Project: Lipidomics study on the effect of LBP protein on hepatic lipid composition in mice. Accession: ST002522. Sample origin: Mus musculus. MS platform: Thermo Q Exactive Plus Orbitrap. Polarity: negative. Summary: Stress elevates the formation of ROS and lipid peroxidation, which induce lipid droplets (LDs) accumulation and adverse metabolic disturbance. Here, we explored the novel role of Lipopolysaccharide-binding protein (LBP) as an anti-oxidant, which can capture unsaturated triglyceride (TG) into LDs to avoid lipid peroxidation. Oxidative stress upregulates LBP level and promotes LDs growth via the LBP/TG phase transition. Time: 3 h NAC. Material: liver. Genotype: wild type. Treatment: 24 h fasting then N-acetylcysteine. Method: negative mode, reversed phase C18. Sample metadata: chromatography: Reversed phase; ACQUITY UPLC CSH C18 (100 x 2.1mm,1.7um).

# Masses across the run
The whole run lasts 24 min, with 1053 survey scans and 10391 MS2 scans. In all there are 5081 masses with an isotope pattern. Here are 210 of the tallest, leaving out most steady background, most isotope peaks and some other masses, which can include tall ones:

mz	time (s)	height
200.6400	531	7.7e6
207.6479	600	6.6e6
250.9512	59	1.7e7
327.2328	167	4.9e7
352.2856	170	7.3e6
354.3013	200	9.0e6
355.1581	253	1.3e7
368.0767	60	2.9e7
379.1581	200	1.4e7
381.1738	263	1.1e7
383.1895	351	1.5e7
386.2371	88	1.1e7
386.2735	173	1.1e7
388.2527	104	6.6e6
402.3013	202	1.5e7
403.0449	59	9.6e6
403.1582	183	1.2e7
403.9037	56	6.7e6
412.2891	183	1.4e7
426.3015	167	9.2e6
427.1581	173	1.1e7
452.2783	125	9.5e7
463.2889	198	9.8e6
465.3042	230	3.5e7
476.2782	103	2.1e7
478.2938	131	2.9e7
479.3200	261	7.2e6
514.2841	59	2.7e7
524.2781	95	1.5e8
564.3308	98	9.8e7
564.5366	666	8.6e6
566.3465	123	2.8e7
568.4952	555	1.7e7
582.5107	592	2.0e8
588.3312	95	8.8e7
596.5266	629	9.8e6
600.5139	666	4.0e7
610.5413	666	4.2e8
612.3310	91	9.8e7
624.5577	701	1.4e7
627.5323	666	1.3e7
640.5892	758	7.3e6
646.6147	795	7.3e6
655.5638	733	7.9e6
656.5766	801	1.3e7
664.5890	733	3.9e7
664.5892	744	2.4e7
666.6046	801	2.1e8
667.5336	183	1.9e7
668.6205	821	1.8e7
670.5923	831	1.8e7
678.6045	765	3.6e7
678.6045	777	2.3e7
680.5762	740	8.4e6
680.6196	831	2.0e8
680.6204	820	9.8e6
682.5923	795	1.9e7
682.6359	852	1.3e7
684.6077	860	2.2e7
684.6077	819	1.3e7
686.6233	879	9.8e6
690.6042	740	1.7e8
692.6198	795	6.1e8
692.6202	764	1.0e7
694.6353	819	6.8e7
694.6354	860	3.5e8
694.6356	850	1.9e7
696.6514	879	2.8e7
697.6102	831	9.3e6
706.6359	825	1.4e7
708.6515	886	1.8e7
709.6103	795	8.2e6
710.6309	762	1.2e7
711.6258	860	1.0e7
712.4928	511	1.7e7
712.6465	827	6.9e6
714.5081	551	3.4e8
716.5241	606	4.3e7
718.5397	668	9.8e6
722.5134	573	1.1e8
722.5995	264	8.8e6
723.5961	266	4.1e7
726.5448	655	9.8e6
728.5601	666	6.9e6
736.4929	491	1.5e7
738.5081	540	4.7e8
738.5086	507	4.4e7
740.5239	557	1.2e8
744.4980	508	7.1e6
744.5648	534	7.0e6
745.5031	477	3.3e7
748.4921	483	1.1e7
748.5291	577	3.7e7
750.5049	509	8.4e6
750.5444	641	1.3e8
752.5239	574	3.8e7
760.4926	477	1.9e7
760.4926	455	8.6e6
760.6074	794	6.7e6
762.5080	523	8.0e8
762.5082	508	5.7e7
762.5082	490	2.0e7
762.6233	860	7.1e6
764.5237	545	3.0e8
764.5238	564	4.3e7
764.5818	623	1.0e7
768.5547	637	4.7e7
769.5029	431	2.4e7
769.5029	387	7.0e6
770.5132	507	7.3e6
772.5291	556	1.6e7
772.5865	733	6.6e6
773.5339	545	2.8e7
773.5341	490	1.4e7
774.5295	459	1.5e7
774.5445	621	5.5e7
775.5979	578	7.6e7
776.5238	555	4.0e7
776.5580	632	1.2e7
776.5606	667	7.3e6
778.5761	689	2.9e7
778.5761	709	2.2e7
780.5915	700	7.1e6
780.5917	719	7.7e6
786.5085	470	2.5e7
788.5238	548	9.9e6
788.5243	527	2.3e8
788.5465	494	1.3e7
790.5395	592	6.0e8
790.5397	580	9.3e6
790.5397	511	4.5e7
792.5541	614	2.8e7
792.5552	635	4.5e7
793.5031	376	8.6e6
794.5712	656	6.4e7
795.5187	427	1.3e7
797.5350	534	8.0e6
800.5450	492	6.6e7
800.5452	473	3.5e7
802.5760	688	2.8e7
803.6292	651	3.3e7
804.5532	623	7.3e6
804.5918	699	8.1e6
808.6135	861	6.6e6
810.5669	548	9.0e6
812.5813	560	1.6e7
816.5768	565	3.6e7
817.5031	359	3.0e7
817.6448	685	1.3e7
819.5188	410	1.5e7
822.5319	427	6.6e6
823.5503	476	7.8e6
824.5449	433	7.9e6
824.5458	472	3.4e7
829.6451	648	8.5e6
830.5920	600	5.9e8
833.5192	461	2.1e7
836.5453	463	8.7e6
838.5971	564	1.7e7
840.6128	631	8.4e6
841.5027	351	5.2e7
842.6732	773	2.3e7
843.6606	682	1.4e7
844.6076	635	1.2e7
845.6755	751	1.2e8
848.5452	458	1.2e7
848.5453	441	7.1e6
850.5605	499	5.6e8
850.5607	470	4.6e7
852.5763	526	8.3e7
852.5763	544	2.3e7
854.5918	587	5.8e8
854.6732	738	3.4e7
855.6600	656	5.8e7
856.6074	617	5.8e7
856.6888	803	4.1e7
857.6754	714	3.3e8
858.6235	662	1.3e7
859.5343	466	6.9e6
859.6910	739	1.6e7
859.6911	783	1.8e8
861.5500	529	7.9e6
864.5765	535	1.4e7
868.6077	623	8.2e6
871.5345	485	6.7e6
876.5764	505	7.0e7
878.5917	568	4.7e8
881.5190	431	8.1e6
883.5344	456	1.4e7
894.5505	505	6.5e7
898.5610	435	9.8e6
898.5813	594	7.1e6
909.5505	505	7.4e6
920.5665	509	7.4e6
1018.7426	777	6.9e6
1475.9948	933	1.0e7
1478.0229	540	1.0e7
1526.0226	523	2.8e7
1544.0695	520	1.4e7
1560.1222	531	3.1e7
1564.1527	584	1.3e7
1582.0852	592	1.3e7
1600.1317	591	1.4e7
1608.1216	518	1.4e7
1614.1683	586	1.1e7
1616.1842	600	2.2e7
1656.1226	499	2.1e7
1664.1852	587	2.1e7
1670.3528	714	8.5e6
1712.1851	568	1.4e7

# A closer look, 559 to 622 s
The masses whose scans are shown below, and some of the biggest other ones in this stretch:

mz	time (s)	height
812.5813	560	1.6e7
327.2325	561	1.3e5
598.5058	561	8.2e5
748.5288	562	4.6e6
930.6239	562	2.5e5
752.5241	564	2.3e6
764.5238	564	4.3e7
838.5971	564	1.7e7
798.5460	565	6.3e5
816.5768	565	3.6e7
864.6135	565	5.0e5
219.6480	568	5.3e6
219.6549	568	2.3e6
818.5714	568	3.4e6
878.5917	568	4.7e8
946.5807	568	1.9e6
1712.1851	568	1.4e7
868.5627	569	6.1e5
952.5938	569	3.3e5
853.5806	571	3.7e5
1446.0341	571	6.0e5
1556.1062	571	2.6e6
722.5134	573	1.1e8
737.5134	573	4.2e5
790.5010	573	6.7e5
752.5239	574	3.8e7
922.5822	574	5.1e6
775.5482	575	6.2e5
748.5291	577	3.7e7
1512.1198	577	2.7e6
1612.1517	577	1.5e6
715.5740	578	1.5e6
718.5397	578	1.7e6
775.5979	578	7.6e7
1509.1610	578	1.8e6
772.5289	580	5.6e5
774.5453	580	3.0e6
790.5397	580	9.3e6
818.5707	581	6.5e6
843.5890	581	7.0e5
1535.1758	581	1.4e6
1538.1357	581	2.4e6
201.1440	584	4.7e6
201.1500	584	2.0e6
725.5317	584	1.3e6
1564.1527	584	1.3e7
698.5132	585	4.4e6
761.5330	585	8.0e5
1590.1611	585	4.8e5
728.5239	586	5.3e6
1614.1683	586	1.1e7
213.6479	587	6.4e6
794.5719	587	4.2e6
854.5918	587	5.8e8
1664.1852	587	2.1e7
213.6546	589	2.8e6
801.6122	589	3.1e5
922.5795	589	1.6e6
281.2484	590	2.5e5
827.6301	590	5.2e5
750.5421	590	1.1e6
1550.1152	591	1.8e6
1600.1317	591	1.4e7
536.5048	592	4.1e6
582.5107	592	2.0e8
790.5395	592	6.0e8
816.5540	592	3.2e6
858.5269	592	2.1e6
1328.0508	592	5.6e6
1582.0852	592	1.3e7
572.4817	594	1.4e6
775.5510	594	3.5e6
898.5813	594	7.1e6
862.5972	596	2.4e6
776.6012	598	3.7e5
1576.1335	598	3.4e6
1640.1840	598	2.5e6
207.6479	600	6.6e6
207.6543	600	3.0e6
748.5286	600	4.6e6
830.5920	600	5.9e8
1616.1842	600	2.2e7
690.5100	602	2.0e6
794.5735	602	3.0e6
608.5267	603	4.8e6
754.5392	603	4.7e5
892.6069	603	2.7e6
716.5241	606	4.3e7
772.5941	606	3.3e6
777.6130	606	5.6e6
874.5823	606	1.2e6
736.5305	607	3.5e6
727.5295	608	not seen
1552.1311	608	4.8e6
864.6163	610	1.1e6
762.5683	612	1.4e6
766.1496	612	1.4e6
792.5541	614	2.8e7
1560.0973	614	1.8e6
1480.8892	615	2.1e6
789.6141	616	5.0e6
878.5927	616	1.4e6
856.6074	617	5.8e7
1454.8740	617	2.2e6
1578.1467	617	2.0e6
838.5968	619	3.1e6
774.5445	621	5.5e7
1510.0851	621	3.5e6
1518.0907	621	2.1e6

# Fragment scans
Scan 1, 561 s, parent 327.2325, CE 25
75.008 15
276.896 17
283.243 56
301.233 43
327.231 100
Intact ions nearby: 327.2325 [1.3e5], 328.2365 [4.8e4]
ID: Neutral losses: CO2 to 283.243. Ion formula probably C22H31O2-. Possibly formed in the source.

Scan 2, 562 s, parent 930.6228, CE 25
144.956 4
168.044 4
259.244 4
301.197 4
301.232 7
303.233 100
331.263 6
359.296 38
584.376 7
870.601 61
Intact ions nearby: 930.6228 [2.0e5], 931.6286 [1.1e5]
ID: Peaks explained: 870.601 C51H85NO8P-, 303.233 C20H31O2-. The fragments point to phosphatidylcholine: PC 20:4_24:4, C52H88NO8P, [M+HCOO]-.

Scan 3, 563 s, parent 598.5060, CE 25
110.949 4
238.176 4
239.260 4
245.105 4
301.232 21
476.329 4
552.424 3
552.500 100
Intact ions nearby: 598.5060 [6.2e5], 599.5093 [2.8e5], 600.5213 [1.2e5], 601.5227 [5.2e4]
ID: Neutral losses: CH2O2 to 552.500. Ion formula probably C35H68NO6-. Confidence 0.85.

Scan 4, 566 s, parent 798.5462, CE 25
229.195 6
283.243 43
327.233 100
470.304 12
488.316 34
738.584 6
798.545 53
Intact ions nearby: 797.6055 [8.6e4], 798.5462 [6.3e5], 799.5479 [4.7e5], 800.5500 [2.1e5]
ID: Fragment formulas: 470.304 C25H45NO5P-, 327.233 C22H31O2-, 283.243 C21H31-. Tentatively the lipid PE O-42:9 (C47H78NO7P, [M-H]-). Confidence 0.64.

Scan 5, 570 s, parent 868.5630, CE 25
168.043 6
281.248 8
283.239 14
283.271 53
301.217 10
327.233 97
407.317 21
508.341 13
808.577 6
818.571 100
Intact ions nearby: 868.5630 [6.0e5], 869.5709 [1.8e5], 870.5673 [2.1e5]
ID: Fragments: 407.317 C25H43O4-, 327.233 C22H31O2-, 301.217 C20H29O2-. Ion formula probably C48H84ClNO8P-.

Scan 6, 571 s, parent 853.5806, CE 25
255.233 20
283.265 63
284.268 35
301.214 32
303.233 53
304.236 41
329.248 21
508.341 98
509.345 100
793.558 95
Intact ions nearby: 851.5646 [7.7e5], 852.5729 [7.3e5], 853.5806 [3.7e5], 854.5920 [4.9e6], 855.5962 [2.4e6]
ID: Neutral losses: C2H4O2 to 793.558. Ion formula probably C47H83NO10P-. What was isolated is the M+1 isotope of that ion.

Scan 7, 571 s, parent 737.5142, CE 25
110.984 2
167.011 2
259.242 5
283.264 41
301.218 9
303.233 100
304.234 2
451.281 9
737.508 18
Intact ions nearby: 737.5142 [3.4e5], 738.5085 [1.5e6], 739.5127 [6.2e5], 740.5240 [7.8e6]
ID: Peaks explained: 451.281 C22H44O7P-, 303.233 C20H31O2-, 301.218 C20H29O2-, 283.264 C18H35O2-. Ion C42H74O8P-, likely [M-H]- of C42H75O8P; structure open. Confidence 0.99.
Chance of each structure for C42H75O8P [M-H]-:
CCCCCC=CCC=CCC=CCC=CCCCC(=O)OC(COC(=O)CCCCCCCCCCCCCCCCC)COP(=O)(O)OC (in silico): 0.12
CCCC=CCC=CCCCCCCCC(=O)OCC(COP(=O)(O)OC)OC(=O)CCCCCCCCCCCC=CCC=CCCCCC: 0.07
CCC=CCC=CCC=CCCCCCCCC(=O)OC(COC(=O)CCCCCCCCCC=CCCCCCCCC)COP(=O)(O)OC: 0.04
other: 0.77

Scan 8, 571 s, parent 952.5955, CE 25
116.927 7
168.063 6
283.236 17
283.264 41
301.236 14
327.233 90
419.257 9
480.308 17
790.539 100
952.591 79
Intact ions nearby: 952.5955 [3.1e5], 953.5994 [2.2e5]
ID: Assigned product ions: 790.539 C45H77NO8P-, 480.308 C23H47NO7P-, 419.257 C21H40O6P-, 327.233 C22H31O2-, 283.264 C18H35O2-. Ion formula probably C51H87NO13P-. Confidence 0.58.
Chance of each structure for C51H88NO13P [M-H]-:
CCC=CCC=CCC=CCC=CCC=CCC=CCCC(=O)OC(COC(=O)CCCCCCCCCCCCCCCCC)COP(=O)(O)OCCNCC1(O)OCC(O)C(O)C1O: 0.50
other: 0.50

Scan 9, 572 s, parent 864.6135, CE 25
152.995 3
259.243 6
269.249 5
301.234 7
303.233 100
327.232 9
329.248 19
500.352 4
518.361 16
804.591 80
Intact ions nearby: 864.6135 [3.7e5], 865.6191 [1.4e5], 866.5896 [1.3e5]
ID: Neutral losses: C2H4O2 to 804.591. Tentatively the lipid PC O-40:6 (C48H86NO7P, [M+HCOO]-). Confidence 0.64.

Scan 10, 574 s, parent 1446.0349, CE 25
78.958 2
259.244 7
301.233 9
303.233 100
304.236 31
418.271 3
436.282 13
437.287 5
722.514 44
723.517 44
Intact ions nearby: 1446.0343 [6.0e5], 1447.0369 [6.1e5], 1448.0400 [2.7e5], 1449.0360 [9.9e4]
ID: Ion formula C82H147N2O14P2-; adduct and structure open. Another ion of the same compound would help confirm this.

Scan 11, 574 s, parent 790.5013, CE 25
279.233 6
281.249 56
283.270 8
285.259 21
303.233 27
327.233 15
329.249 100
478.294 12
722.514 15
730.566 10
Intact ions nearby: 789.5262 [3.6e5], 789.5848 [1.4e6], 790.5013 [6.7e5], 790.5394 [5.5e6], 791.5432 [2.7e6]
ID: Tentatively the lipid PE O-36:5 (C41H74NO7P, [M-H+HCOONa]-). Another ion of the same compound would help confirm this. Confidence 0.52. The spectrum may be mixed.

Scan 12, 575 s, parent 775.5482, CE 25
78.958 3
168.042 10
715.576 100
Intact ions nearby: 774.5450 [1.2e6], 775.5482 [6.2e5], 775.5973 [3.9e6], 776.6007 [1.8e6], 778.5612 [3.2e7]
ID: Ion formula C45H77NO7P-; adduct and structure open. What was isolated is the M+1 isotope of that ion. The spectrum may be mixed.

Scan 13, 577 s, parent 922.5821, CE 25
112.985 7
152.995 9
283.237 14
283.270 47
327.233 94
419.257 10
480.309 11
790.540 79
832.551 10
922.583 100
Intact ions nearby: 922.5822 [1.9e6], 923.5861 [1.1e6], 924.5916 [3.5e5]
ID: Neutral losses: C5H8O4 to 790.540. Fragment formulas: 832.551 C47H79NO9P-, 790.540 C45H77NO8P-, 480.309 C23H47NO7P-, 419.257 C21H40O6P-, 327.233 C22H31O2-, 152.995 C3H6O5P-. Tentatively the lipid PS 42:6 (C48H82NO10P, [M+CH3COO]-). Confidence 0.61.

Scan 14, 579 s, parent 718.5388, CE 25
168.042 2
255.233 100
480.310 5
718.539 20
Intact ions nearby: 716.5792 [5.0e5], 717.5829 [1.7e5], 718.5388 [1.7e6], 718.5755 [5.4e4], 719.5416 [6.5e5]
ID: Peaks explained: 480.310 C23H47NO7P-, 255.233 C16H31O2-. Likely the lipid PE 34:0 (C39H78NO8P, [M-H]-). Confidence 0.89.

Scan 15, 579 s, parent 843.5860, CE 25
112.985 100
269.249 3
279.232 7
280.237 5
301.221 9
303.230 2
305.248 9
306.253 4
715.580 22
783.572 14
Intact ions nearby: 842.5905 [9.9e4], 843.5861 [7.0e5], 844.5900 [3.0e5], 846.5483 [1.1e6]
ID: Ion formula probably C43H85N2NaO10P-. Another ion of the same compound would help confirm this. Confidence 0.78.

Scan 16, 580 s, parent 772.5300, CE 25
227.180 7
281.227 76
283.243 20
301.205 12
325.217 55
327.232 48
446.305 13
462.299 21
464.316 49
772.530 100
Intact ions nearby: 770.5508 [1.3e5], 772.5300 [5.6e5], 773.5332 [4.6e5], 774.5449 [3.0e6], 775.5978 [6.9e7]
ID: Fragment formulas: 325.217 C22H29O2-, 281.227 C21H29-. Ion C45H75NO7P-, likely [M-H]- of C45H76NO7P; structure open. Confidence 0.90. Class: Glycerophospholipids.

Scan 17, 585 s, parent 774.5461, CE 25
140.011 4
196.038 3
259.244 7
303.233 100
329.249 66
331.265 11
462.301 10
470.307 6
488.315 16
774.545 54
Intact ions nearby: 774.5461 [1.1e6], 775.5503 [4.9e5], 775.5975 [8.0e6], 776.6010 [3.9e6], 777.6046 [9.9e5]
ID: Assigned product ions: 488.315 C25H47NO6P-, 331.265 C22H35O2-, 329.249 C22H33O2-, 303.233 C20H31O2-. Ion C45H77NO7P-, likely [M-H]- of C45H78NO7P; structure open. Confidence 0.99.

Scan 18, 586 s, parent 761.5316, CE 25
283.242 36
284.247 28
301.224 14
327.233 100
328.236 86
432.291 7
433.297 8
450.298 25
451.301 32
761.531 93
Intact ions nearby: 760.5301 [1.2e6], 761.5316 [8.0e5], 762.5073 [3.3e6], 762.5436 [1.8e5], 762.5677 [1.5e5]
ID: Ion formula C44H75NO7P-; adduct and structure open. What was isolated is the M+1 isotope of that ion.

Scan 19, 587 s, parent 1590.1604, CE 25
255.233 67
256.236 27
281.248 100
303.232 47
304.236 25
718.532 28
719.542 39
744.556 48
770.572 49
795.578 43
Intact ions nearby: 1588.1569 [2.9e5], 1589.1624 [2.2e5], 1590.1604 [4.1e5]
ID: Fragments: 303.232 C20H31O2-, 281.248 C18H33O2-, 255.233 C16H31O2-. Ion formula probably C88H167O19P2-. Some main peaks are unassigned, so the spectrum may be mixed.

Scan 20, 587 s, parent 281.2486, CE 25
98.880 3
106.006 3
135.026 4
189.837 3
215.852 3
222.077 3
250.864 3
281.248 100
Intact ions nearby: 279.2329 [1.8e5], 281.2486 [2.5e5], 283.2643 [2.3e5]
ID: Ion formula probably C18H33O2-. Possibly formed in the source.

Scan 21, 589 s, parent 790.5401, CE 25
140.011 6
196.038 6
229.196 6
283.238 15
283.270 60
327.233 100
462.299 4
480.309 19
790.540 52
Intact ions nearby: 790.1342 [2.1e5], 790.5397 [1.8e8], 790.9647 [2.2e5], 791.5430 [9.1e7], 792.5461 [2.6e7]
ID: Peaks explained: 480.309 C23H47NO7P-, 327.233 C22H31O2-, 229.196 C17H25-, 140.011 C2H7NO4P-. Ion C45H77NO8P-, likely [M-H]- of C45H78NO8P; structure open. Confidence 1.00.

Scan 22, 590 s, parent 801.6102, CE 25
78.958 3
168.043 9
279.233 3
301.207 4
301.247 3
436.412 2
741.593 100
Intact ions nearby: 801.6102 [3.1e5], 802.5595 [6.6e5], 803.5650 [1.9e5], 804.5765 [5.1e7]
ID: Peaks explained: 741.593 C42H82N2O6P-, 168.043 C4H11NO4P-. SM 38:2;O2, C43H85N2O6P, [M+HCOO]-; sphingomyelin by its class-specific fragments. Sum composition; the individual chains are not resolved.

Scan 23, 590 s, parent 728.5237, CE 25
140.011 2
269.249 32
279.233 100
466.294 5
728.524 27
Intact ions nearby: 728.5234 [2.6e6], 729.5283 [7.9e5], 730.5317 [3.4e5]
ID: Fragments: 279.233 C18H31O2-, 269.249 C17H33O2-. PE 17:0_18:2, C40H76NO8P, [M-H]-; phosphatidylethanolamine by its class-specific fragments. Chain lengths come from the fragments; sn-positions and double-bond positions are open.

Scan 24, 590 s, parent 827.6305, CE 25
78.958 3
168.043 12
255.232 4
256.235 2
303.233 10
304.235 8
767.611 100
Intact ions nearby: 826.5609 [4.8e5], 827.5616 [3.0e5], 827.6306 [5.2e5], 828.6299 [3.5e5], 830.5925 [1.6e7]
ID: Lipid: SM 40:3;O2 (C45H87N2O6P, [M+HCOO]-).

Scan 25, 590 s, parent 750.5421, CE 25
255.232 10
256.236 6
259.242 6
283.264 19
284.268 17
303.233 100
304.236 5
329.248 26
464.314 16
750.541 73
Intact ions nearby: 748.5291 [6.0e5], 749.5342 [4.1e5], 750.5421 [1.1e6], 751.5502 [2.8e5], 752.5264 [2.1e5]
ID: C43H78NO7P, [M-H]-: PE O-38:5 or an isomer (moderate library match).

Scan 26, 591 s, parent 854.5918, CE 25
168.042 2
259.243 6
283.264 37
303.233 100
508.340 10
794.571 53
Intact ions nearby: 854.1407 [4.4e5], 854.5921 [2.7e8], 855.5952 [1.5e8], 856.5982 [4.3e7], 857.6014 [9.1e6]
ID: Peaks explained: 794.571 C45H81NO8P-, 508.340 C25H51NO7P-, 303.233 C20H31O2-, 283.264 C18H35O2-, 259.243 C19H31-. phosphatidylcholine; PC 18:0_20:4; C46H84NO8P; [M+HCOO]-.

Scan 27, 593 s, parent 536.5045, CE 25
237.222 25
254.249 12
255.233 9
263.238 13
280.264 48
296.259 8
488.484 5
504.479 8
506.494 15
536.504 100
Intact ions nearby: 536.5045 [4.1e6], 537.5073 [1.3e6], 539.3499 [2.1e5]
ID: Fragment formulas: 280.264 C18H34NO-, 237.222 C16H29O-. Cer 34:1;O2, C34H67NO3, [M-H]- (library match).

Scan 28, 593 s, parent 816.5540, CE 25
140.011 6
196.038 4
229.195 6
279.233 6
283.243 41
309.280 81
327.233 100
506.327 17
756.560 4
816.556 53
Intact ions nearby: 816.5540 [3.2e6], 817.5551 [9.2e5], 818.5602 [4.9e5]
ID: Peaks explained: 506.327 C32H44NO4-, 327.233 C22H31O2-, 309.280 C20H37O2-, 283.243 C21H31-, 229.195 C17H25-, 140.011 C2H7NO4P-. Lipid: PE 20:1_22:6 (C47H80NO8P, [M-H]-).

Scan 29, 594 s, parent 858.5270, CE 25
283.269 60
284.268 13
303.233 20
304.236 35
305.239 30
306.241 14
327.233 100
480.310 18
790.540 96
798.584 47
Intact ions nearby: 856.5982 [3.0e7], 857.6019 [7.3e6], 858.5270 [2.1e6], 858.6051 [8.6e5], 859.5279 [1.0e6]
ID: Elutes with scan 21, and the two masses fit one molecule, C45H78NO8P, as [M-H]- there and [M-H+HCOONa]- here. [M-H+HCOONa]- of PE 40:6, C45H78NO8P. Another ion of the same compound would help confirm this. Confidence 0.91.

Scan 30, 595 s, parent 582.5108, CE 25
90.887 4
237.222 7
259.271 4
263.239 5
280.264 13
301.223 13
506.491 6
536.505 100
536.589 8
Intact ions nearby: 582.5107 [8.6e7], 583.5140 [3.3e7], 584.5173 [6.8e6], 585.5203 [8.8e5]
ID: Appears at about the same time as scan 27, and together they fit one molecule, C34H67NO3, as [M-H]- there and [M+HCOO]- here. That would make the ion C35H68NO5-.

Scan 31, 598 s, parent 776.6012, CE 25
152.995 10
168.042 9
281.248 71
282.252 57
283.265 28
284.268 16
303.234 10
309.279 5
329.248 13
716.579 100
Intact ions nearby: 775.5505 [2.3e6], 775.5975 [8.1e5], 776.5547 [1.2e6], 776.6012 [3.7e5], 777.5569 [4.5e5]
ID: Neutral losses: C2H4O2 to 716.579. Ion formula C42H84N2O8P-; adduct and structure open. What was isolated is the M+1 isotope of that ion. The spectrum may be mixed.

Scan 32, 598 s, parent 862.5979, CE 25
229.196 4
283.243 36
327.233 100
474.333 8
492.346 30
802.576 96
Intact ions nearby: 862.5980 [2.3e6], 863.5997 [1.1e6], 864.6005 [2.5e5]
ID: Assigned ions: 802.576 C47H81NO7P-, 492.346 C25H51NO6P-, 327.233 C22H31O2-, 283.243 C21H31-. Ion C49H85NO9P-, likely [M+HCOO]- of C48H84NO7P; structure open. Confidence 0.97. Class: Glycerophospholipids.

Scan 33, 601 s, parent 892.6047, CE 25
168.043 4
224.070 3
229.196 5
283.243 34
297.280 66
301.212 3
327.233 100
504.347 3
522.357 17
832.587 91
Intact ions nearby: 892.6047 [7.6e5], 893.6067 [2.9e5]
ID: Fragments: 832.587 C48H83NO8P-, 327.233 C22H31O2-, 297.280 C19H37O2-. Level 3: PC 19:0_22:6 | C49H86NO8P | [M+HCOO]-.

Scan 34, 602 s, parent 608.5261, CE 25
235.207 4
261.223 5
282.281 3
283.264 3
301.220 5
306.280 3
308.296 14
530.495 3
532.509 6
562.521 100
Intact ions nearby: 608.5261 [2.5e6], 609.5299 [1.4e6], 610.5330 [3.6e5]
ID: Fragment formulas: 562.521 C36H68NO3-, 532.509 C35H66NO2-, 308.296 C20H38NO-. Ion formula C37H70NO5-; adduct and structure open. Confidence 1.00.

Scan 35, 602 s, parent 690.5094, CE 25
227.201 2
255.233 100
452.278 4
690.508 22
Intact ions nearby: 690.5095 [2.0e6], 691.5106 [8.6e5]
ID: Fragment formulas: 452.278 C21H43NO7P-, 255.233 C16H31O2-. Level 3: PE 16:0_16:0 | C37H74NO8P | [M-H]-.

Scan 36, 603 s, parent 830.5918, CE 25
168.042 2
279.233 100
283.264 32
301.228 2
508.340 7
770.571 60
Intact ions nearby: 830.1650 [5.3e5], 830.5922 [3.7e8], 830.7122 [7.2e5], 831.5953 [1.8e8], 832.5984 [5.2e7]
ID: Peaks explained: 770.571 C43H81NO8P-, 508.340 C25H51NO7P-, 283.264 C18H35O2-, 279.233 C18H31O2-. Lipid: PC 18:0_18:2 (C44H84NO8P, [M+HCOO]-).

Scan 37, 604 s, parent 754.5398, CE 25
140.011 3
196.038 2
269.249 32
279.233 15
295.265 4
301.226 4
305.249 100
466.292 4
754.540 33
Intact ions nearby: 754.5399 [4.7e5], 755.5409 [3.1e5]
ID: Fragment formulas: 305.249 C20H33O2-, 279.233 C18H31O2-, 269.249 C17H33O2-. Level 3: PE 17:0_20:3 | C42H78NO8P | [M-H]-.

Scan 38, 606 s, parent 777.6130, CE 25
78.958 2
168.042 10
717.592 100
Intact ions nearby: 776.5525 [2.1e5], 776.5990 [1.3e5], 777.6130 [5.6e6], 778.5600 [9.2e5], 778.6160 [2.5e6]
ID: Assigned product ions: 717.592 C40H82N2O6P-, 168.042 C4H11NO4P-. [M+HCOO]- of SM 36:0;O2, C41H85N2O6P. Confidence 0.96.

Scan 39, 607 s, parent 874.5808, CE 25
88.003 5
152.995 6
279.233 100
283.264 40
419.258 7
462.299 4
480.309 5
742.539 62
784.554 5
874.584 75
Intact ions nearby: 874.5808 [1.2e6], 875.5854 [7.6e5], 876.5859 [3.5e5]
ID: Fragments: 742.539 C41H77NO8P-, 283.264 C18H35O2-, 279.233 C18H31O2-. Ion formula C46H85NO12P-; adduct and structure open. Confidence 0.94.

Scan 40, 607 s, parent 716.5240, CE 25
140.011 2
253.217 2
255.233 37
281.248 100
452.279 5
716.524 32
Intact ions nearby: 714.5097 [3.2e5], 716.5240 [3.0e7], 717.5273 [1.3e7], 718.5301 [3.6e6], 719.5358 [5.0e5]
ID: Fragments: 452.279 C21H43NO7P-, 281.248 C18H33O2-, 255.233 C16H31O2-. Fragments are those of a phosphatidylethanolamine. Mass fits PE 16:0_18:1, C39H76NO8P, as [M-H]-.

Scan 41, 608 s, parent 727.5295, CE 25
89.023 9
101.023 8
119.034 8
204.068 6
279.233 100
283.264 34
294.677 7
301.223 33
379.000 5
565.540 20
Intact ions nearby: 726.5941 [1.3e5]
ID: Fragments: 283.264 C18H35O2-, 279.233 C18H31O2-, 89.023 C3H5O3-. Likely CCCCCC=CCC=CCCCCCCCC(=O)OC(COC(=O)CCCCCCCCCCCCCCCCC)COP(=O)(O)OCC or a close isomer (C41H77O8P, [M-H]-). Confidence 0.75. Class: Glycerophospholipids.
Chance of each structure for C41H77O8P [M-H]-:
CCCCCC=CCC=CCCCCCCCC(=O)OC(COC(=O)CCCCCCCCCCCCCCCCC)COP(=O)(O)OCC: 0.10
other: 0.90

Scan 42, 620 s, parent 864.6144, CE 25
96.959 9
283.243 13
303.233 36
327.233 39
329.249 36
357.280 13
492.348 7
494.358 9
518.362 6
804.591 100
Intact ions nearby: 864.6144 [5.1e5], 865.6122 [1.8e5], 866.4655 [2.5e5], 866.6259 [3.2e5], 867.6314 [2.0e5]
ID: Neutral losses: C2H4O2 to 804.591. Fragments: 804.591 C47H83NO7P-, 357.280 C24H37O2-, 329.249 C22H33O2-, 327.233 C22H31O2-, 303.233 C20H31O2-, 283.243 C21H31-. Ion C49H87NO9P-, likely [M+HCOO]- of C48H86NO7P; structure open. Confidence 0.90.

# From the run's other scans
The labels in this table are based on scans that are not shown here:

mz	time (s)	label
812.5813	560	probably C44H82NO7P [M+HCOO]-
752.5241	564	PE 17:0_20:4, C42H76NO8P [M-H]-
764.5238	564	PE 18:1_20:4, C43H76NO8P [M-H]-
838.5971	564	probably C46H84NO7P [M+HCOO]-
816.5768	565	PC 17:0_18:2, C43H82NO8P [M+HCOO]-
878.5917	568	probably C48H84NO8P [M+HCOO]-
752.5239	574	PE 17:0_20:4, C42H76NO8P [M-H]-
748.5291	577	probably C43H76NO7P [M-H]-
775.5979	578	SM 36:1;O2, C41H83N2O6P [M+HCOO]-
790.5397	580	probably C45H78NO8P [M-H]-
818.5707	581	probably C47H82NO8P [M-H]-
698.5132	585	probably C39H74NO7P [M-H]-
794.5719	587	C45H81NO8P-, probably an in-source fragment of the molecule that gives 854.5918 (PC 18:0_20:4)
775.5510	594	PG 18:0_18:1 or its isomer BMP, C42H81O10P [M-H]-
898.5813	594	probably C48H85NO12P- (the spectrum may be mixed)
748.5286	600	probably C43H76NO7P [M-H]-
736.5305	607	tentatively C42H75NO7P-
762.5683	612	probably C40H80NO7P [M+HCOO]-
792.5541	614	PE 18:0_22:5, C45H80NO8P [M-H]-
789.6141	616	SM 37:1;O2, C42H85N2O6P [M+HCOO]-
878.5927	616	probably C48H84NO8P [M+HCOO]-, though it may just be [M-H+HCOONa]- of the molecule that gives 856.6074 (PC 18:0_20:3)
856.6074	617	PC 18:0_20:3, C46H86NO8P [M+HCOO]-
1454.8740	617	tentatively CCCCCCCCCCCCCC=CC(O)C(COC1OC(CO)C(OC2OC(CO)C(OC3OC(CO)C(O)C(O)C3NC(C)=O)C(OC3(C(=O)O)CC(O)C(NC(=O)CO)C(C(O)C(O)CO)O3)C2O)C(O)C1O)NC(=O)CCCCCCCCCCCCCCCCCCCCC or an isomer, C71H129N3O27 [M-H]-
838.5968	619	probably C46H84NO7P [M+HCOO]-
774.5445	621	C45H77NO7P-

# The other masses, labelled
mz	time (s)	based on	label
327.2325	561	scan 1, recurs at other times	tentatively C22H31O2- (perhaps background, or a peak's tail)
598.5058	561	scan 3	tentatively C35H68NO6-
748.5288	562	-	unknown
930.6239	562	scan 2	PC 20:4_24:4, C52H88NO8P [M+HCOO]-
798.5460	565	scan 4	tentatively PE O-42:9, C47H78NO7P [M-H]-
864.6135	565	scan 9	tentatively PC O-40:6, C48H86NO7P [M+HCOO]-
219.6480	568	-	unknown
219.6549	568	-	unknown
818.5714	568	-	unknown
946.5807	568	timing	probably [M+HCOO+HCOONa]- of the molecule that gives 878.5917 (C48H84NO8P)
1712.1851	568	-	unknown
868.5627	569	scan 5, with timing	probably [M+Cl]- of the molecule that gives 878.5917 (C48H84NO8P)
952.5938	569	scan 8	tentatively C51H87NO13P-
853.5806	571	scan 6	perhaps an isotope peak of C47H83NO10P-
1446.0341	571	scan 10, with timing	probably [2M-H]- of the molecule that gives 790.5010 (tentatively PE O-36:5)
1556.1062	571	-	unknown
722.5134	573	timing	probably [M-H]- of the molecule that gives 790.5010 (tentatively PE O-36:5)
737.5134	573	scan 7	probably C42H75O8P [M-H]-
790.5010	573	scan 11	tentatively PE O-36:5, C41H74NO7P [M-H+HCOONa]- (the spectrum may be mixed)
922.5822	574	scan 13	tentatively PS 42:6, C48H82NO10P [M+CH3COO]-
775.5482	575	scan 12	perhaps an isotope peak of C45H77NO7P-
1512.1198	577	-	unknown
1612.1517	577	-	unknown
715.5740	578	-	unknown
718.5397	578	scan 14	likely PE 34:0, C39H78NO8P [M-H]-
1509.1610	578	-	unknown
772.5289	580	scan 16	probably C45H76NO7P [M-H]-
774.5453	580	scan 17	probably C45H78NO7P [M-H]-
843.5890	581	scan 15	tentatively C43H85N2NaO10P-
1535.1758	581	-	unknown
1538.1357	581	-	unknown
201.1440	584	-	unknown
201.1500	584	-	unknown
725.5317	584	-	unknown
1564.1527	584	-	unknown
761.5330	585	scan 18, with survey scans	probably an isotope peak of 760.5287
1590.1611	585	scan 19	tentatively C88H167O19P2- (the spectrum may be mixed)
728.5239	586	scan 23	PE 17:0_18:2, C40H76NO8P [M-H]-
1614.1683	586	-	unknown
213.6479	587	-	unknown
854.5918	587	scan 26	PC 18:0_20:4, C46H84NO8P [M+HCOO]-
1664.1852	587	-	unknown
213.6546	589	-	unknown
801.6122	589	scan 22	SM 38:2;O2, C43H85N2O6P [M+HCOO]-
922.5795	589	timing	probably [M+HCOO+HCOONa]- of the molecule that gives 854.5918 (PC 18:0_20:4)
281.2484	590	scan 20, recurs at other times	tentatively C18H33O2- (perhaps background, or a peak's tail)
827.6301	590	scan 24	SM 40:3;O2, C45H87N2O6P [M+HCOO]-
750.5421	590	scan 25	tentatively PE O-38:5 or an isomer, C43H78NO7P [M-H]-
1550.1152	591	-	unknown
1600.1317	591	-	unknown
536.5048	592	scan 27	putatively Cer 34:1;O2, C34H67NO3 [M-H]-
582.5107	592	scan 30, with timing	probably [M+HCOO]- of the molecule that gives 536.5048 (putatively Cer 34:1;O2)
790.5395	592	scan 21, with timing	probably [M-H]- of the molecule that gives 858.5269 (likely PE 40:6)
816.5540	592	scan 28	PE 20:1_22:6, C47H80NO8P [M-H]-
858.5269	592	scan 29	likely PE 40:6, C45H78NO8P [M-H+HCOONa]-
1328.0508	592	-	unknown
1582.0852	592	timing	probably [2M-H]- of the molecule that gives 858.5269 (likely PE 40:6)
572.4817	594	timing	probably [M+Cl]- of the molecule that gives 536.5048 (putatively Cer 34:1;O2)
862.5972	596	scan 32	probably C48H84NO7P [M+HCOO]-
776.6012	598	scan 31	perhaps an isotope peak of C42H84N2O8P-
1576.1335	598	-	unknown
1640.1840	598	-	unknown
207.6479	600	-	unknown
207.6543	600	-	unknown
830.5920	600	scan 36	PC 18:0_18:2, C44H84NO8P [M+HCOO]-
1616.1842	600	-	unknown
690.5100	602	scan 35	PE 16:0_16:0, C37H74NO8P [M-H]-
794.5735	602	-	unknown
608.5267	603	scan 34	C37H70NO5-
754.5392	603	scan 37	PE 17:0_20:3, C42H78NO8P [M-H]-
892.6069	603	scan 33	PC 19:0_22:6, C49H86NO8P [M+HCOO]-
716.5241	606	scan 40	PE 16:0_18:1, C39H76NO8P [M-H]-
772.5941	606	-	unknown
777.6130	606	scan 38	SM 36:0;O2, C41H85N2O6P [M+HCOO]-
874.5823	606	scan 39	C46H85NO12P-
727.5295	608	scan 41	likely CCCCCC=CCC=CCCCCCCCC(=O)OC(COC(=O)CCCCCCCCCCCCCCCCC)COP(=O)(O)OCC or an isomer, C41H77O8P [M-H]- (not in the survey scan, so doubtful)
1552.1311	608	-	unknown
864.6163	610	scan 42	probably C48H86NO7P [M+HCOO]-
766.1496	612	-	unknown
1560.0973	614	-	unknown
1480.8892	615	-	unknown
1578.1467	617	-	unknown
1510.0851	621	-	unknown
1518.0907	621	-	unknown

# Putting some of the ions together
- At 568 s, 3 masses probably come from one molecule, C48H84NO8P: 878.5917 [M+HCOO]-, 868.5627 [M+Cl]- and 946.5807 [M+HCOO+HCOONa]-.
- At 573 s, 3 masses probably come from one molecule, tentatively PE O-36:5 (C41H74NO7P): 790.5010 [M-H+HCOONa]-, 722.5134 [M-H]- and 1446.0341 [2M-H]-.
- At 587 s, 3 masses probably come from one molecule, PC 18:0_20:4 (C46H84NO8P): 854.5918 [M+HCOO]-, 922.5795 [M+HCOO+HCOONa]- and 794.5719 fragment.
- At 592 s, 3 masses probably come from one molecule, putatively Cer 34:1;O2 (C34H67NO3): 536.5048 [M-H]-, 582.5107 [M+HCOO]- and 572.4817 [M+Cl]-.
- At 592 s, 3 masses probably come from one molecule, likely PE 40:6 (C45H78NO8P): 858.5269 [M-H+HCOONa]-, 790.5395 [M-H]- and 1582.0852 [2M-H]-.